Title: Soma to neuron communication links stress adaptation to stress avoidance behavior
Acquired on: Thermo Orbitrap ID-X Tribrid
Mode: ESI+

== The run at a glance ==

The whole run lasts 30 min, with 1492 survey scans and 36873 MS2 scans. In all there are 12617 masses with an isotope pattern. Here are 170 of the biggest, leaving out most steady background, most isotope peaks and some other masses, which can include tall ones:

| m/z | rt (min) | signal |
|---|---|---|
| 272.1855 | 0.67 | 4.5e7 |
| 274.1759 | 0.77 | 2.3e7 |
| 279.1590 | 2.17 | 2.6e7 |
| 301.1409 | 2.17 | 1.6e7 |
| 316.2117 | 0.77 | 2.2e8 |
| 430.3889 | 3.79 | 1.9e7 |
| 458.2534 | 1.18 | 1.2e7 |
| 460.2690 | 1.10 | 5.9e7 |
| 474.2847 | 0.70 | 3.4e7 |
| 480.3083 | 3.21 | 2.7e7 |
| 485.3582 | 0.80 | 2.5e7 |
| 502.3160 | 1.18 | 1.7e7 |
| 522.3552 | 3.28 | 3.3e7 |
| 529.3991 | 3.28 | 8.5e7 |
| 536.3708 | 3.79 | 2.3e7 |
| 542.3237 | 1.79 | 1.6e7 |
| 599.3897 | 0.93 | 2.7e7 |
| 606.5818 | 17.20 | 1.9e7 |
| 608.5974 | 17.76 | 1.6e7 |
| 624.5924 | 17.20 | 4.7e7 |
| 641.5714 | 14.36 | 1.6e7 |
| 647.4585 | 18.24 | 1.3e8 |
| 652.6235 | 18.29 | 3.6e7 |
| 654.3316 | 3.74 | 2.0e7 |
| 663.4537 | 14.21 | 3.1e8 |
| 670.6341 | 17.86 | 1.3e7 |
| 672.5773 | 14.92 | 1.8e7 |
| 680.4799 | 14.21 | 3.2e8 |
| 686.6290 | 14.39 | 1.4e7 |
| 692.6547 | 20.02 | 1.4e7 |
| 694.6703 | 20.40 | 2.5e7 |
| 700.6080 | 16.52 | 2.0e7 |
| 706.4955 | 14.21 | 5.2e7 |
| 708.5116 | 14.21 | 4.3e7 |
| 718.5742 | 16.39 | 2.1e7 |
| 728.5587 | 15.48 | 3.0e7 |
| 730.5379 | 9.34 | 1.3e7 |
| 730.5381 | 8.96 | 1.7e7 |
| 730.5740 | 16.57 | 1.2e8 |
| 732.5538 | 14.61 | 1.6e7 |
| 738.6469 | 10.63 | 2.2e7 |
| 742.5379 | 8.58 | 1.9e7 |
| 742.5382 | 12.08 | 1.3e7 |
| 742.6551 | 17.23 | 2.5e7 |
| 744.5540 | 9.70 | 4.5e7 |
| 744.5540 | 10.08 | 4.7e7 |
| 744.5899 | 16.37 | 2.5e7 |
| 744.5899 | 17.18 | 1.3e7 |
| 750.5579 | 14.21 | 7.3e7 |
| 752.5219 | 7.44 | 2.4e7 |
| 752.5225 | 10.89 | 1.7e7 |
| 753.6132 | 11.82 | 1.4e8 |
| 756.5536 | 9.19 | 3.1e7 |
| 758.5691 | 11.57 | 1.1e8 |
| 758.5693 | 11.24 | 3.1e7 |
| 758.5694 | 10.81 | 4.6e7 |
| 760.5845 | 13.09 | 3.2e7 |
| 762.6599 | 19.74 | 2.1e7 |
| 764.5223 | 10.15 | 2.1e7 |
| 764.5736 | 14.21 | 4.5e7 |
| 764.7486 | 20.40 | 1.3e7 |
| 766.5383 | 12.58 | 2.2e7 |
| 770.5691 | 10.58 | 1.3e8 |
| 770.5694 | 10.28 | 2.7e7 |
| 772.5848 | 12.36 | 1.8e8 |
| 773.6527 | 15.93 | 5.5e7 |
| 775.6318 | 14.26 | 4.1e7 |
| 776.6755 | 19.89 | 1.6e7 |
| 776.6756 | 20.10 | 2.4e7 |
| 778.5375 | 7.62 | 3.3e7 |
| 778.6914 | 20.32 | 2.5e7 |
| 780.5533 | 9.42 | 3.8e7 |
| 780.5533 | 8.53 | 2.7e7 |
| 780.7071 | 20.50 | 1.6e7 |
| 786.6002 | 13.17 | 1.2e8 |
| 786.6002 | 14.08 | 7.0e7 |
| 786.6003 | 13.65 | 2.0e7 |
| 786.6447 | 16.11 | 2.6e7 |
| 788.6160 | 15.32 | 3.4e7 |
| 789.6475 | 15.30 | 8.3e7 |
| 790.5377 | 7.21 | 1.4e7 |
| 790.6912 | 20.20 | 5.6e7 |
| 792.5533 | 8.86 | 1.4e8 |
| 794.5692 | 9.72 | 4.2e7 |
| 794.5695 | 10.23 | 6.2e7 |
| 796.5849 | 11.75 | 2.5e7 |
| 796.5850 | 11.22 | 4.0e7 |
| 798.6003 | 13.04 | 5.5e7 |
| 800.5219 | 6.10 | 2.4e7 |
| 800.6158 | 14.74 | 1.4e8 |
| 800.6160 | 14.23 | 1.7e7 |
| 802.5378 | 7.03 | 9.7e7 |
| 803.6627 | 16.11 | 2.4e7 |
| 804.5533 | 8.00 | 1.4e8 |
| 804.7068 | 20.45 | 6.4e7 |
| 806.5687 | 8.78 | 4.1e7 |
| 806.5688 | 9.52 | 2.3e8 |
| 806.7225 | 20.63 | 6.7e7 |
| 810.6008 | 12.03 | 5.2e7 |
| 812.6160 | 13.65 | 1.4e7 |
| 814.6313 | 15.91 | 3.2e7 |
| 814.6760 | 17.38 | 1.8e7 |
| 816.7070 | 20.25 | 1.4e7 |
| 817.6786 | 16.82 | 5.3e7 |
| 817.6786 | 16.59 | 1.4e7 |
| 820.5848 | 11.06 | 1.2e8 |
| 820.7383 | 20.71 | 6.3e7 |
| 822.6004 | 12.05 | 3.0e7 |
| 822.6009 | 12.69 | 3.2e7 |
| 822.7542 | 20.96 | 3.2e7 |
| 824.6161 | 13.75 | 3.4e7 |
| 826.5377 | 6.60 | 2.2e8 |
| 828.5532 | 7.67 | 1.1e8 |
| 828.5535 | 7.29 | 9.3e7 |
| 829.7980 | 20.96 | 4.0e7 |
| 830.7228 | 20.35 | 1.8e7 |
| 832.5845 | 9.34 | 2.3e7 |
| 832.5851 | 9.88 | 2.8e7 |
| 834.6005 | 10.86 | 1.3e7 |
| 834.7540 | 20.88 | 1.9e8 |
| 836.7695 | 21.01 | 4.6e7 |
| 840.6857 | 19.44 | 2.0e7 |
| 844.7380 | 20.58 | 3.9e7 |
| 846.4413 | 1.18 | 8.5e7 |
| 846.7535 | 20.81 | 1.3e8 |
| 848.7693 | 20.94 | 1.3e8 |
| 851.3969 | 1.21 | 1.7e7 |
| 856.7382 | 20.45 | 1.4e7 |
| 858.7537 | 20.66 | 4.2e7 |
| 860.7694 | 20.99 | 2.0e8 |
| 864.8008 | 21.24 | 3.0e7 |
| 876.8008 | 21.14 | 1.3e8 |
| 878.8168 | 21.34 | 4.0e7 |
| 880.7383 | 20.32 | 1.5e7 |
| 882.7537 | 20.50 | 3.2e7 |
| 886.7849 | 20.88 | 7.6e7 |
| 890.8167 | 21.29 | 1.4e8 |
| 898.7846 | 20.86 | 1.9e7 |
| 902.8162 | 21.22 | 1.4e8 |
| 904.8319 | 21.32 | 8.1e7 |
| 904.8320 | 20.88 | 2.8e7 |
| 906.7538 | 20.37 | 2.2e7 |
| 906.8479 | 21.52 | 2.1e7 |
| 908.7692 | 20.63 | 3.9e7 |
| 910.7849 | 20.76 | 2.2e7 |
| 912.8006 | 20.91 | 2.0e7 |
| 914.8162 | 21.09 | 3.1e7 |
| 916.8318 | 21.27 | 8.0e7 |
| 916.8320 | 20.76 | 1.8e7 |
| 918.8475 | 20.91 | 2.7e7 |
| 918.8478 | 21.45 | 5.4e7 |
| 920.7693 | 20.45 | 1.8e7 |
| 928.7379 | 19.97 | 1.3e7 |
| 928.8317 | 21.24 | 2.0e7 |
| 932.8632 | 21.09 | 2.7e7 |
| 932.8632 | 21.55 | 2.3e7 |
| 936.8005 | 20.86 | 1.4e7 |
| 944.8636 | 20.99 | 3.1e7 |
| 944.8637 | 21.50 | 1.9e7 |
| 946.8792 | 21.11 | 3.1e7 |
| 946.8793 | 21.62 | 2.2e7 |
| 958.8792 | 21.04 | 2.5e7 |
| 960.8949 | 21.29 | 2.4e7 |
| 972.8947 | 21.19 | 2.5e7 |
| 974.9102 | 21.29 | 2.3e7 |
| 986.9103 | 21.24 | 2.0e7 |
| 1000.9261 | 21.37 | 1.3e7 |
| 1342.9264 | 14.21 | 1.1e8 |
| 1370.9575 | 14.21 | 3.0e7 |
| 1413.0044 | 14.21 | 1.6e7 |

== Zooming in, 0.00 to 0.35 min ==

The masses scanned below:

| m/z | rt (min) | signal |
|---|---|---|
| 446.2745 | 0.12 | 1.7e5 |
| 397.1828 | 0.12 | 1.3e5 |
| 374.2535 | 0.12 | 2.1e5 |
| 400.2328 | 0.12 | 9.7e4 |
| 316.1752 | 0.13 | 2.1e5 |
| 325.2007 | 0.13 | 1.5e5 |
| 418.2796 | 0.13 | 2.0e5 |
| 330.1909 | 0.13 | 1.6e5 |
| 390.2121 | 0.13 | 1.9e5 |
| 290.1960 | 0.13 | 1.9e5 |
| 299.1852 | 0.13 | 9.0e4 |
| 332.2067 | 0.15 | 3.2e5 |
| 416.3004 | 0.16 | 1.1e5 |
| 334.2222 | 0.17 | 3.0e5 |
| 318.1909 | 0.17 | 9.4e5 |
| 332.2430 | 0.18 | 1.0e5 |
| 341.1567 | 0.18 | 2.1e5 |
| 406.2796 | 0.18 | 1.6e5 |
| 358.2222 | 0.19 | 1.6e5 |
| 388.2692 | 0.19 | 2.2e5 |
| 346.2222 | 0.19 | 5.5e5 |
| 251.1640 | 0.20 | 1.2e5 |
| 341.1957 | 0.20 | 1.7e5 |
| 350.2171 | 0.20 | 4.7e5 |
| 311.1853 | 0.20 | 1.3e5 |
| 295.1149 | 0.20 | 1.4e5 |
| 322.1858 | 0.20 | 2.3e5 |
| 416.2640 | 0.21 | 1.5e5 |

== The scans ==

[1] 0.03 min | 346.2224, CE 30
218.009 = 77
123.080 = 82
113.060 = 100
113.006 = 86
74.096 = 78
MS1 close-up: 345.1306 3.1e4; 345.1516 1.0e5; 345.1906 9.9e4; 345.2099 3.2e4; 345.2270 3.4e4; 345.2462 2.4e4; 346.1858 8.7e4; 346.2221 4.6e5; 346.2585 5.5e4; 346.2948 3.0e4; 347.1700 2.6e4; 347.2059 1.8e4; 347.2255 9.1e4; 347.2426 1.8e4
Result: Tentative composition C17H32NO6+.
Structure candidates for C17H28O6 [M+NH4]+, most likely first:
- C=CC(=O)OCCCOCC(C)(C)COCCCOC(=O)C=C (10%)
- none of these (90%)
Assigned peaks:
- 123.080 = C8H11O+
- 113.060 = C6H9O2+
- 74.096 = C4H12N+

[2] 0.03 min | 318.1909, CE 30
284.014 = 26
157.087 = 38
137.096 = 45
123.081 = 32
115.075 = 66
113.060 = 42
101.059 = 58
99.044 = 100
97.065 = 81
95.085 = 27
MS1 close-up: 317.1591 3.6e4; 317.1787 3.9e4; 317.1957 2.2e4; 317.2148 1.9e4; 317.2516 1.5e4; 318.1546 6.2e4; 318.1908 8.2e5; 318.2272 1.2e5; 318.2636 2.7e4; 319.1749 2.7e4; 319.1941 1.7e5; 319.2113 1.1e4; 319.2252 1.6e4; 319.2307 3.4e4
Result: Ion C15H28NO6+, likely [M+NH4]+ of C15H24O6; structure open.
Assigned peaks:
- 137.096 = C9H13O+
- 123.081 = C8H11O+
- 115.075 = C6H11O2+
- 113.060 = C6H9O2+
- 101.059 = C5H9O2+
- 99.044 = C5H7O2+
- 97.065 = C6H9O+
- 95.085 = C7H11+

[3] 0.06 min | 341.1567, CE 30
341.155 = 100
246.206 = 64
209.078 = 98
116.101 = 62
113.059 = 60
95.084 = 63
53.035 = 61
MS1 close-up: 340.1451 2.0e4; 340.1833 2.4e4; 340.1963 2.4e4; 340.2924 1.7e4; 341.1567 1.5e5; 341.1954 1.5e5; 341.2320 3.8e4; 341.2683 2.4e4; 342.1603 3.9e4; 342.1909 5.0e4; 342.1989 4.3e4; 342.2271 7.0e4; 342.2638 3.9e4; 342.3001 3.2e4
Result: Tentative composition C15H26NaO7+. A better scan would help confirm this. The spectrum may be mixed.

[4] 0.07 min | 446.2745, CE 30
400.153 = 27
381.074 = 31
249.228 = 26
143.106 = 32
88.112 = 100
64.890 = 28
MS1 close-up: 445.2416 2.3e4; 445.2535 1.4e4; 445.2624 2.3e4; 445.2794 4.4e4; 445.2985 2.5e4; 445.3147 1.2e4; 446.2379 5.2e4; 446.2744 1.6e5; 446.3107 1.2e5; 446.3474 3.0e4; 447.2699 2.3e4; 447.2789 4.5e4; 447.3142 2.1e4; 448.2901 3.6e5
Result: Tentative composition C22H40NO8+. A better scan would help confirm this. The spectrum may be mixed.
Assigned peaks:
- 143.106 = C8H15O2+

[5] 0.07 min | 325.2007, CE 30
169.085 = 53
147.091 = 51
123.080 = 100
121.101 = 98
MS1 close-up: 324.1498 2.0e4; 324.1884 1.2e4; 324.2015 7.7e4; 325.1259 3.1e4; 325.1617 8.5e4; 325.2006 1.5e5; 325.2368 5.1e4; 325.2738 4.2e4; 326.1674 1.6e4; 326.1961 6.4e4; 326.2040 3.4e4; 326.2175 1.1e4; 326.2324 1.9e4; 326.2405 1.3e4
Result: Tentative composition C18H29O5+. The spectrum may be mixed.
Structure candidates for C18H28O5 [M+H]+, most likely first:
- CC(=O)CC1OC2OC3(C)CCC4C(C)CCC(C1C)C24OO3 (11%)
- none of these (89%)
Assigned peaks:
- 169.085 = C9H13O3+
- 123.080 = C8H11O+
- 121.101 = C9H13+

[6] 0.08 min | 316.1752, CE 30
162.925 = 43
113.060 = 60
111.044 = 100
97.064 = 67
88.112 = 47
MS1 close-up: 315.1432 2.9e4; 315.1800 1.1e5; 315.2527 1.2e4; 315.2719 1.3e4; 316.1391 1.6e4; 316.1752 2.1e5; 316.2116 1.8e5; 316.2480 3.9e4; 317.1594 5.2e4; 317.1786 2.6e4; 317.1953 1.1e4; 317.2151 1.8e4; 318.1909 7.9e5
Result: Tentative composition C15H26NO6+. The spectrum may be mixed.
Assigned peaks:
- 113.060 = C6H9O2+
- 111.044 = C6H7O2+
- 97.064 = C6H9O+
- 88.112 = C5H14N+

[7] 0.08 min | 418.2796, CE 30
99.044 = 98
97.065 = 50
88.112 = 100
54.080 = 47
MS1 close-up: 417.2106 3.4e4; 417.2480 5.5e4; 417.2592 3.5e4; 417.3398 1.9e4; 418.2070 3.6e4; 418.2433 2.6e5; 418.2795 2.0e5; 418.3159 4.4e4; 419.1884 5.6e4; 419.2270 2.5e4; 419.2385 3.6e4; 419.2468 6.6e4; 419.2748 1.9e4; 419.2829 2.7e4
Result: Tentative composition C21H40NO7+. The spectrum may be mixed.
Assigned peaks:
- 99.044 = C5H7O2+
- 97.065 = C6H9O+
- 88.112 = C5H14N+

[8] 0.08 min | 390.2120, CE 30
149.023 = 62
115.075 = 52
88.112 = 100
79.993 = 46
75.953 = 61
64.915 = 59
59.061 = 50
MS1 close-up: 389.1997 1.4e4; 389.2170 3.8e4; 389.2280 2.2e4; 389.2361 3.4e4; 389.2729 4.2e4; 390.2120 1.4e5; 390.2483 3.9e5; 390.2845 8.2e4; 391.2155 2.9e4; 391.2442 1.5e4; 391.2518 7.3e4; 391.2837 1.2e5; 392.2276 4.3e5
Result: Tentative composition C18H32NO8+. A better scan would help confirm this. Much of the strong signal is not assigned to this ion. The spectrum may be mixed.

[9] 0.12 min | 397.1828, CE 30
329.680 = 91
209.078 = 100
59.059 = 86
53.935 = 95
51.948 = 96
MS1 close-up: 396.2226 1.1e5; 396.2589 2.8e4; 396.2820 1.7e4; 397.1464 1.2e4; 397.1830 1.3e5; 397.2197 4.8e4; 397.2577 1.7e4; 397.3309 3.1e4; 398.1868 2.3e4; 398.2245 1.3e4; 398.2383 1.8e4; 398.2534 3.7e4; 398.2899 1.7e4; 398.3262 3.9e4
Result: Tentative composition C18H30NaO8+. This ion alone may not settle the call. Much of the strong signal is not assigned to this ion.

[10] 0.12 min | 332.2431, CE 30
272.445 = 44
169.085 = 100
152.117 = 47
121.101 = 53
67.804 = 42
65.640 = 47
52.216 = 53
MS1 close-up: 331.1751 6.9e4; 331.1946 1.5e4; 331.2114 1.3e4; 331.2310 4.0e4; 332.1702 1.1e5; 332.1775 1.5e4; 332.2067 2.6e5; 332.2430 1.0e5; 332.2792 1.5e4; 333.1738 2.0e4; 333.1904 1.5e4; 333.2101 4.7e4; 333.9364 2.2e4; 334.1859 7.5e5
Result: Ion formula C17H34NO5+; adduct and structure open. A better scan would help confirm this. Much of the strong signal is not assigned to this ion. The spectrum may be mixed.

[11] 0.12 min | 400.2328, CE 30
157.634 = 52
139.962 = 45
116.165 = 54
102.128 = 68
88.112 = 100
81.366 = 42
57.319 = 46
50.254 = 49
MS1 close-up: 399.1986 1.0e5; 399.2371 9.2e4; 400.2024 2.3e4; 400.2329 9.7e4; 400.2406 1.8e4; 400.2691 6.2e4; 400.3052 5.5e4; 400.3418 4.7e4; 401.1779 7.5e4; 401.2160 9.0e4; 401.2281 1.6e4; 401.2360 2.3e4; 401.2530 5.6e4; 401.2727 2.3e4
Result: Tentative composition C20H34NO7+. Much of the strong signal is not assigned to this ion. The spectrum may be mixed.

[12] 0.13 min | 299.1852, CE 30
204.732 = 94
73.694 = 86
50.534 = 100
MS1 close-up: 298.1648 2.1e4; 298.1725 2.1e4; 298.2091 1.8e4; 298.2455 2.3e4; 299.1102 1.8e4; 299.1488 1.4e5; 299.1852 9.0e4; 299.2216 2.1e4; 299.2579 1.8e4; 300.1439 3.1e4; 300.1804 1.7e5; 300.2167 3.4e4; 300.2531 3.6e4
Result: Tentative composition C16H27O5+. This ion alone may not settle the call. Much of the strong signal is not assigned to this ion. The spectrum may be mixed.

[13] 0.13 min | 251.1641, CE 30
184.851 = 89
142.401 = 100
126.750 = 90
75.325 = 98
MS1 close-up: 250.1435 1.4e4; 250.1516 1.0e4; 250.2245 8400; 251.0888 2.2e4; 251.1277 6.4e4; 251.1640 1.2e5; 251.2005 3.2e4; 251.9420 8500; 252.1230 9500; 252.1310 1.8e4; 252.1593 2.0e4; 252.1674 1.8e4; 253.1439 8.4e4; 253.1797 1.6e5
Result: Tentative composition C15H23O3+. A better scan would help confirm this. Much of the strong signal is not assigned to this ion. The spectrum may be mixed.

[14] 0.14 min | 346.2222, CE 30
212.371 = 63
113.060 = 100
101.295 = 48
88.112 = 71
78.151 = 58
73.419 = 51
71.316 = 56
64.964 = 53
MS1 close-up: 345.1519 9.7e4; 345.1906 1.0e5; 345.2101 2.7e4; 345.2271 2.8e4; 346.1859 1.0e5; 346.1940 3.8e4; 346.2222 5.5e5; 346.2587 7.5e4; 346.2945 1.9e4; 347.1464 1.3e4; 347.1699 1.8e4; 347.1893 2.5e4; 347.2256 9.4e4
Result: Ion formula C17H32NO6+; adduct and structure open. Much of the strong signal is not assigned to this ion.

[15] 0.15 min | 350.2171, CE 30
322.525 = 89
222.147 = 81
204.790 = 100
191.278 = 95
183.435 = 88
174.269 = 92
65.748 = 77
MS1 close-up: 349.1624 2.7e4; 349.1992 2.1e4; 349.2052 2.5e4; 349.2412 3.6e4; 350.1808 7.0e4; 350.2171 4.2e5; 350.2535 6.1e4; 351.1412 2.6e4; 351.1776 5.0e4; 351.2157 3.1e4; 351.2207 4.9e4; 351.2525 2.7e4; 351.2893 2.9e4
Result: Tentative composition C16H32NO7+. A better scan would help confirm this. Much of the strong signal is not assigned to this ion.

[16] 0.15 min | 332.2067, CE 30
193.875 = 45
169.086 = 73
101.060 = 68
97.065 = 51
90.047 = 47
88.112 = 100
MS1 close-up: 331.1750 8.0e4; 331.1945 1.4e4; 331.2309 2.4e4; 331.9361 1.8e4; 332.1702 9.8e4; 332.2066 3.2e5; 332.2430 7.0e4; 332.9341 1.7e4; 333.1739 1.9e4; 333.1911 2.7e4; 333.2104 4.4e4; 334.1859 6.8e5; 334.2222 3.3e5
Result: Tentative composition C16H30NO6+. A better scan would help confirm this.
Assigned peaks:
- 169.086 = C9H13O3+
- 101.060 = C5H9O2+
- 97.065 = C6H9O+
- 90.047 = C7H6+•
- 88.112 = C5H14N+

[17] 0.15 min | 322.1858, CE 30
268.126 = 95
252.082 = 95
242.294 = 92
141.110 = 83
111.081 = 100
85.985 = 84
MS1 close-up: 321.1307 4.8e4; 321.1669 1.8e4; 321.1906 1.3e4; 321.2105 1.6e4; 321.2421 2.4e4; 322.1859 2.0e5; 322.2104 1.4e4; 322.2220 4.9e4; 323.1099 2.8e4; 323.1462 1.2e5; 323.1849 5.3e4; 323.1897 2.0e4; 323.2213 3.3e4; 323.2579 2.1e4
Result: Tentative composition C14H28NO7+. A better scan would help confirm this. Much of the strong signal is not assigned to this ion.

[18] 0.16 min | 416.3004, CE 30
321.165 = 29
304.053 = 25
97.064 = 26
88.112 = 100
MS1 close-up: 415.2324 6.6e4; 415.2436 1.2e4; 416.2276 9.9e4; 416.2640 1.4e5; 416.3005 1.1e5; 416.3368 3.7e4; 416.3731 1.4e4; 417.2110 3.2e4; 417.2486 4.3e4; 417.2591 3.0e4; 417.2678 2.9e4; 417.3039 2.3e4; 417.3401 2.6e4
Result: Tentative composition C22H42NO6+. The spectrum may be mixed.
Assigned peaks:
- 97.064 = C6H9O+
- 88.112 = C5H14N+

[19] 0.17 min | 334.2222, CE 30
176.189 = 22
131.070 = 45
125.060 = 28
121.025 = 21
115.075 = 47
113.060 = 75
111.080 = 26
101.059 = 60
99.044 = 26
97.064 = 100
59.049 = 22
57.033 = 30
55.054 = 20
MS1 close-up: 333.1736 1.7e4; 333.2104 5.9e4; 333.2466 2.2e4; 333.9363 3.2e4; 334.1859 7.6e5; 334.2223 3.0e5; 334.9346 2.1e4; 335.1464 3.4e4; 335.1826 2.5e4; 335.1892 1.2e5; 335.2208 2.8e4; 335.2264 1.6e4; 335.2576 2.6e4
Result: Ion C16H32NO6+, likely [M+NH4]+ of C16H28O6; structure open. The spectrum may be mixed.
Assigned peaks:
- 131.070 = C6H11O3+
- 125.060 = C7H9O2+
- 115.075 = C6H11O2+
- 113.060 = C6H9O2+
- 111.080 = C7H11O+
- 101.059 = C5H9O2+
- 99.044 = C5H7O2+
- 97.064 = C6H9O+
- 59.049 = C3H7O+
- 57.033 = C3H5O+
- 55.054 = C4H7+

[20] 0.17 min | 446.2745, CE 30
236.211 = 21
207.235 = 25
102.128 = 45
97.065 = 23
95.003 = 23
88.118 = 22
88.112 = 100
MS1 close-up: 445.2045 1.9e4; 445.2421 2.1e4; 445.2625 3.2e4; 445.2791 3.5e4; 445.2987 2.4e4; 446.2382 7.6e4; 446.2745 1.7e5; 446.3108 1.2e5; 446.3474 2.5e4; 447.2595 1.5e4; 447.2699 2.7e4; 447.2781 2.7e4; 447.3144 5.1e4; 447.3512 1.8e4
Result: Tentative composition C22H40NO8+. A better scan would help confirm this. The spectrum may be mixed.
Assigned peaks:
- 97.065 = C6H9O+

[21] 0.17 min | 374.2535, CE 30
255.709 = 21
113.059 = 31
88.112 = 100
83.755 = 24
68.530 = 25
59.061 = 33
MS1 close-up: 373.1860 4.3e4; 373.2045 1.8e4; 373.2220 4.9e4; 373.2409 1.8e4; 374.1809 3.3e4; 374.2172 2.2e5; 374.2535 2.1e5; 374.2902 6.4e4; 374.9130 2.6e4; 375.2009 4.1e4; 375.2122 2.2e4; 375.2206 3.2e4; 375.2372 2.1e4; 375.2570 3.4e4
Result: Tentative composition C19H36NO6+. A better scan would help confirm this. The spectrum may be mixed.
Assigned peaks:
- 113.059 = C6H9O2+
- 88.112 = C5H14N+

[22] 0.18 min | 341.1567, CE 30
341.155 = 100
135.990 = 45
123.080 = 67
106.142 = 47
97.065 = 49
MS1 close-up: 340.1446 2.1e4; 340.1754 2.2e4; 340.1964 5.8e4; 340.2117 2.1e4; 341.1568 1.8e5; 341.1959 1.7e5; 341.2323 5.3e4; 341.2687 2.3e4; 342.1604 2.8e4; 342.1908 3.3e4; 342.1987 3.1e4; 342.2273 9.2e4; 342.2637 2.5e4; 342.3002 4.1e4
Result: Ion C15H26NaO7+, likely [M+Na]+ of C15H26O7; structure open. A better scan would help confirm this. The spectrum may be mixed.
Assigned peaks:
- 341.155 = C15H26NaO7+ precursor
- 123.080 = C8H11O+
- 97.065 = C6H9O+

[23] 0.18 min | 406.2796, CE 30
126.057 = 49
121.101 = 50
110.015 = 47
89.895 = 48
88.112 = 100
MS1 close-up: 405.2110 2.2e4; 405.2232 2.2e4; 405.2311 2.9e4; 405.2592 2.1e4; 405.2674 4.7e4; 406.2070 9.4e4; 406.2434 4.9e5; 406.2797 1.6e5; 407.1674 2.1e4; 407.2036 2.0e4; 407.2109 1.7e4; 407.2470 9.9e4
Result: Tentative composition C20H40NO7+. A better scan would help confirm this. The spectrum may be mixed.
Assigned peaks:
- 121.101 = C9H13+
- 88.112 = C5H14N+

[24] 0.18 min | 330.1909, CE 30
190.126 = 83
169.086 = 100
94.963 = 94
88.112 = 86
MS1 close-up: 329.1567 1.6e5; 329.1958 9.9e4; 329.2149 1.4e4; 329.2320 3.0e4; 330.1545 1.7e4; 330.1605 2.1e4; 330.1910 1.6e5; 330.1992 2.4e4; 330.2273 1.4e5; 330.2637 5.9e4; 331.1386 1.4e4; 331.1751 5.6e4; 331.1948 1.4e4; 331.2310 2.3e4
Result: Tentative composition C16H28NO6+. The spectrum may be mixed.
Assigned peaks:
- 169.086 = C9H13O3+
- 88.112 = C5H14N+

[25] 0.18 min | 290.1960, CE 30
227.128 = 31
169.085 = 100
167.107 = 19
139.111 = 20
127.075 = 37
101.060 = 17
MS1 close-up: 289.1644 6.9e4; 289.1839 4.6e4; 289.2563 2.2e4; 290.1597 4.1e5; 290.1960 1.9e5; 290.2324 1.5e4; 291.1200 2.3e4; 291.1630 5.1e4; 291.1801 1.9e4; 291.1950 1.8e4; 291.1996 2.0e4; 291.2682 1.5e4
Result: Tentative composition C14H28NO5+. Much of the strong signal is not assigned to this ion. The spectrum may be mixed.

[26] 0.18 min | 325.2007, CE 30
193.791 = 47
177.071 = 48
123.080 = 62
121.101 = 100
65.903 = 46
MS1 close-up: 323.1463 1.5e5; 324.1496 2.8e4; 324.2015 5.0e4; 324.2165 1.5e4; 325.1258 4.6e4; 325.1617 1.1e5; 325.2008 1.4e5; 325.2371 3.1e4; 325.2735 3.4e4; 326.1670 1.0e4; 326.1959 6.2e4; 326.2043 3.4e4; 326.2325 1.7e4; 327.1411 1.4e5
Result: Ion formula C18H29O5+; adduct and structure open. A better scan would help confirm this. The spectrum may be mixed.
Assigned peaks:
- 123.080 = C8H11O+
- 121.101 = C9H13+

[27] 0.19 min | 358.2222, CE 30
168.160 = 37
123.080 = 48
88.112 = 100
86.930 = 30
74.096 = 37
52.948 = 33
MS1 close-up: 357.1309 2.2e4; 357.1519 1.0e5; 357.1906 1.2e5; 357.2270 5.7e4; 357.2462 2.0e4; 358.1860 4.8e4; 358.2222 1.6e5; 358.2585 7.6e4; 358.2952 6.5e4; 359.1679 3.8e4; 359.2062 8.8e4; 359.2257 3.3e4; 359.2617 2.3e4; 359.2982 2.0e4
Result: Tentative composition C18H32NO6+. A better scan would help confirm this. The spectrum may be mixed.
Assigned peaks:
- 123.080 = C8H11O+
- 88.112 = C5H14N+
- 74.096 = C4H12N+

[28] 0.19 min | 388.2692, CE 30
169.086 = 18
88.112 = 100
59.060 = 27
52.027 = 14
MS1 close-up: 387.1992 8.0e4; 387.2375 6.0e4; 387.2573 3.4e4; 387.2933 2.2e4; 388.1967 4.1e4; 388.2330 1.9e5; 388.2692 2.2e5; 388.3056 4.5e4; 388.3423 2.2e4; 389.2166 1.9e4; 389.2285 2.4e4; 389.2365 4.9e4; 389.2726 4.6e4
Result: Tentative composition C20H38NO6+. A better scan would help confirm this. The spectrum may be mixed.
Assigned peaks:
- 169.086 = C9H13O3+
- 88.112 = C5H14N+

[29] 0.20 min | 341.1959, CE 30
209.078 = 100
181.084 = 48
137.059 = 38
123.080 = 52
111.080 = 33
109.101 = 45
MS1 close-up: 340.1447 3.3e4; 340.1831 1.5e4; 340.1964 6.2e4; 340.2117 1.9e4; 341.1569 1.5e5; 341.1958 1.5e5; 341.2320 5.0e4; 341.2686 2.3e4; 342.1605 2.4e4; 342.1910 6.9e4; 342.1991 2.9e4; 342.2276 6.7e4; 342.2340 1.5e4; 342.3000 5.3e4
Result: Tentative composition C18H29O6+. A better scan would help confirm this. The spectrum may be mixed.
Assigned peaks:
- 137.059 = C8H9O2+
- 123.080 = C8H11O+
- 111.080 = C7H11O+
- 109.101 = C8H13+

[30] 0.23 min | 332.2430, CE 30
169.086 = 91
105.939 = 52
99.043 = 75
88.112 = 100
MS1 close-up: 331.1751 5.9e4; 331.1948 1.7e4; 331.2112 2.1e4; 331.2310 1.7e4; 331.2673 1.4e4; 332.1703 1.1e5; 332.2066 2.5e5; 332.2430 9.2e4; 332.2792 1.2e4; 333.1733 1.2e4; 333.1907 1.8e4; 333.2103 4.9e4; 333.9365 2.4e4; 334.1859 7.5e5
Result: Ion formula C17H34NO5+; adduct and structure open.
Assigned peaks:
- 169.086 = C9H13O3+
- 99.043 = C5H7O2+
- 88.112 = C5H14N+

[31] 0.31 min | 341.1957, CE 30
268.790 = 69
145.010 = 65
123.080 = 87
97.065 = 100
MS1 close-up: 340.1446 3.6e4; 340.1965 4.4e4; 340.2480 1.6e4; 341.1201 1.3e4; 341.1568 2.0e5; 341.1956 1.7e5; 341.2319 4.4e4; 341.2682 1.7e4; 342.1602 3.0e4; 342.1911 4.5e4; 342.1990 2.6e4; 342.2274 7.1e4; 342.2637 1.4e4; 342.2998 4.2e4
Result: Tentative composition C18H29O6+. The spectrum may be mixed.
Structure candidates for C18H28O6 [M+H]+, most likely first:
- 5,6-dihydro-pinolidoxin, CC=CC=CC(=O)OC1CCCCC(O)C(O)C(CCC)OC1=O (10%)
- none of these (90%)
Assigned peaks:
- 123.080 = C8H11O+
- 97.065 = C6H9O+

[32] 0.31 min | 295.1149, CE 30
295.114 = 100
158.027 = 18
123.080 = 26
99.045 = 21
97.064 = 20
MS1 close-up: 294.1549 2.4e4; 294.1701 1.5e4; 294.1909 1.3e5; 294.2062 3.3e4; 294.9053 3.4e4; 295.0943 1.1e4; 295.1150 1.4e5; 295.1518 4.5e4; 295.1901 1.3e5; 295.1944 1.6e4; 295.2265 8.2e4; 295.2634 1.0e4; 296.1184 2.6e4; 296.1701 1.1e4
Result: Ion C13H20NaO6+, likely [M+Na]+ of C13H20O6; structure open. This ion alone may not settle the call. The spectrum may be mixed.
Assigned peaks:
- 295.114 = C13H20NaO6+ precursor
- 123.080 = C8H11O+
- 99.045 = C5H7O2+
- 97.064 = C6H9O+

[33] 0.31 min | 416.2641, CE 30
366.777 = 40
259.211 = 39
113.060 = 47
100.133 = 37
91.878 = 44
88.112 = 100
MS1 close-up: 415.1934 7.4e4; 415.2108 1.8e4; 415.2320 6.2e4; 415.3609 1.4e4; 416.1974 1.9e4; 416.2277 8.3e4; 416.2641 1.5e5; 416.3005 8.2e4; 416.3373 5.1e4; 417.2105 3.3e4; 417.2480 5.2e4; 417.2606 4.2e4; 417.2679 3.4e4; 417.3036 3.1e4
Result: Tentative composition C21H38NO7+. This ion alone may not settle the call. The spectrum may be mixed.

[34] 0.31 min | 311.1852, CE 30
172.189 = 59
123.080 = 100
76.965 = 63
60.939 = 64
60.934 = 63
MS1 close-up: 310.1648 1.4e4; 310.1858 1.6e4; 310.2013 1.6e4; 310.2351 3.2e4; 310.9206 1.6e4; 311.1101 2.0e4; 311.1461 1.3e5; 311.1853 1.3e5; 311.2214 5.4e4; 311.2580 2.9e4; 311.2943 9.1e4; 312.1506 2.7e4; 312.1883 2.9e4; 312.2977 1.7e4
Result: Tentative composition C17H27O5+. Much of the strong signal is not assigned to this ion. The spectrum may be mixed.

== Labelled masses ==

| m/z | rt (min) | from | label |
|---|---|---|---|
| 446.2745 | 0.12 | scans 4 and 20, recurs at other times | tentatively C22H40NO8+ (the spectrum may be mixed) (perhaps background, or a peak's tail) |
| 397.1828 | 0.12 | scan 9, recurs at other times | tentatively C18H30NaO8+ (the spectrum may be mixed) (perhaps background, or a peak's tail) |
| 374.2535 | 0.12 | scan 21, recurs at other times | tentatively C19H36NO6+ (the spectrum may be mixed) (perhaps background, or a peak's tail) |
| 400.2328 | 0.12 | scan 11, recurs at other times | tentatively C20H34NO7+ (the spectrum may be mixed) (perhaps background, or a peak's tail) |
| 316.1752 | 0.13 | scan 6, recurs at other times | tentatively C15H26NO6+ (the spectrum may be mixed) (perhaps background, or a peak's tail) |
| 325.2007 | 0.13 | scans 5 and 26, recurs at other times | tentatively C18H29O5+ (the spectrum may be mixed) (perhaps background, or a peak's tail) |
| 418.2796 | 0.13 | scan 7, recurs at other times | tentatively C21H40NO7+ (the spectrum may be mixed) (perhaps background, or a peak's tail) |
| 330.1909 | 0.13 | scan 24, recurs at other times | tentatively C16H28NO6+ (the spectrum may be mixed) (perhaps background, or a peak's tail) |
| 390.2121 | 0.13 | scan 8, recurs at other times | tentatively C18H32NO8+ (the spectrum may be mixed) (perhaps background, or a peak's tail) |
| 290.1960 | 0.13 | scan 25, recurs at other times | tentatively C14H28NO5+ (the spectrum may be mixed) (perhaps background, or a peak's tail) |
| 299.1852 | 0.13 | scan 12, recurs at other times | tentatively C16H27O5+ (the spectrum may be mixed) (perhaps background, or a peak's tail) |
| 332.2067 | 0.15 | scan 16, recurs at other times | tentatively C16H30NO6+ (perhaps background, or a peak's tail) |
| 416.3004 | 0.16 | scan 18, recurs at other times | tentatively C22H42NO6+ (the spectrum may be mixed) (perhaps background, or a peak's tail) |
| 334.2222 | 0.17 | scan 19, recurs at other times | probably C16H28O6 [M+NH4]+ (the spectrum may be mixed) (perhaps background, or a peak's tail) |
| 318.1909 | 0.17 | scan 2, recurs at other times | probably C15H24O6 [M+NH4]+ (perhaps background, or a peak's tail) |
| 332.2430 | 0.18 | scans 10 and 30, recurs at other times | probably C17H34NO5+ (the spectrum may be mixed) (perhaps background, or a peak's tail) |
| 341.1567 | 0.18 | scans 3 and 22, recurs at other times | probably C15H26O7 [M+Na]+ (the spectrum may be mixed) (perhaps background, or a peak's tail) |
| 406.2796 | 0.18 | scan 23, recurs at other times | tentatively C20H40NO7+ (the spectrum may be mixed) (perhaps background, or a peak's tail) |
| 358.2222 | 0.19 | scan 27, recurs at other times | tentatively C18H32NO6+ (the spectrum may be mixed) (perhaps background, or a peak's tail) |
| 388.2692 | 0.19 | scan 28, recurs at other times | tentatively C20H38NO6+ (the spectrum may be mixed) (perhaps background, or a peak's tail) |
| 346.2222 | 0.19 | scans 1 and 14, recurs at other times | tentatively C17H32NO6+ (perhaps background, or a peak's tail) |
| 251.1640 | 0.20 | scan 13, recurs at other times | tentatively C15H23O3+ (the spectrum may be mixed) (perhaps background, or a peak's tail) |
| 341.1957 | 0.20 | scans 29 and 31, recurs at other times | tentatively C18H29O6+ (the spectrum may be mixed) (perhaps background, or a peak's tail) |
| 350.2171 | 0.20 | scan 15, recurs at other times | tentatively C16H32NO7+ (the spectrum may be mixed) (perhaps background, or a peak's tail) |
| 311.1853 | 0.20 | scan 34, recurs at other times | tentatively C17H27O5+ (the spectrum may be mixed) (perhaps background, or a peak's tail) |
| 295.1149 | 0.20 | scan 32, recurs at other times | probably C13H20O6 [M+Na]+ (the spectrum may be mixed) (perhaps background, or a peak's tail) |
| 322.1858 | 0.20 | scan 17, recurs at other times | tentatively C14H28NO7+ (the spectrum may be mixed) (perhaps background, or a peak's tail) |
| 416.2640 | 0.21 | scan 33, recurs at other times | tentatively C21H38NO7+ (the spectrum may be mixed) (perhaps background, or a peak's tail) |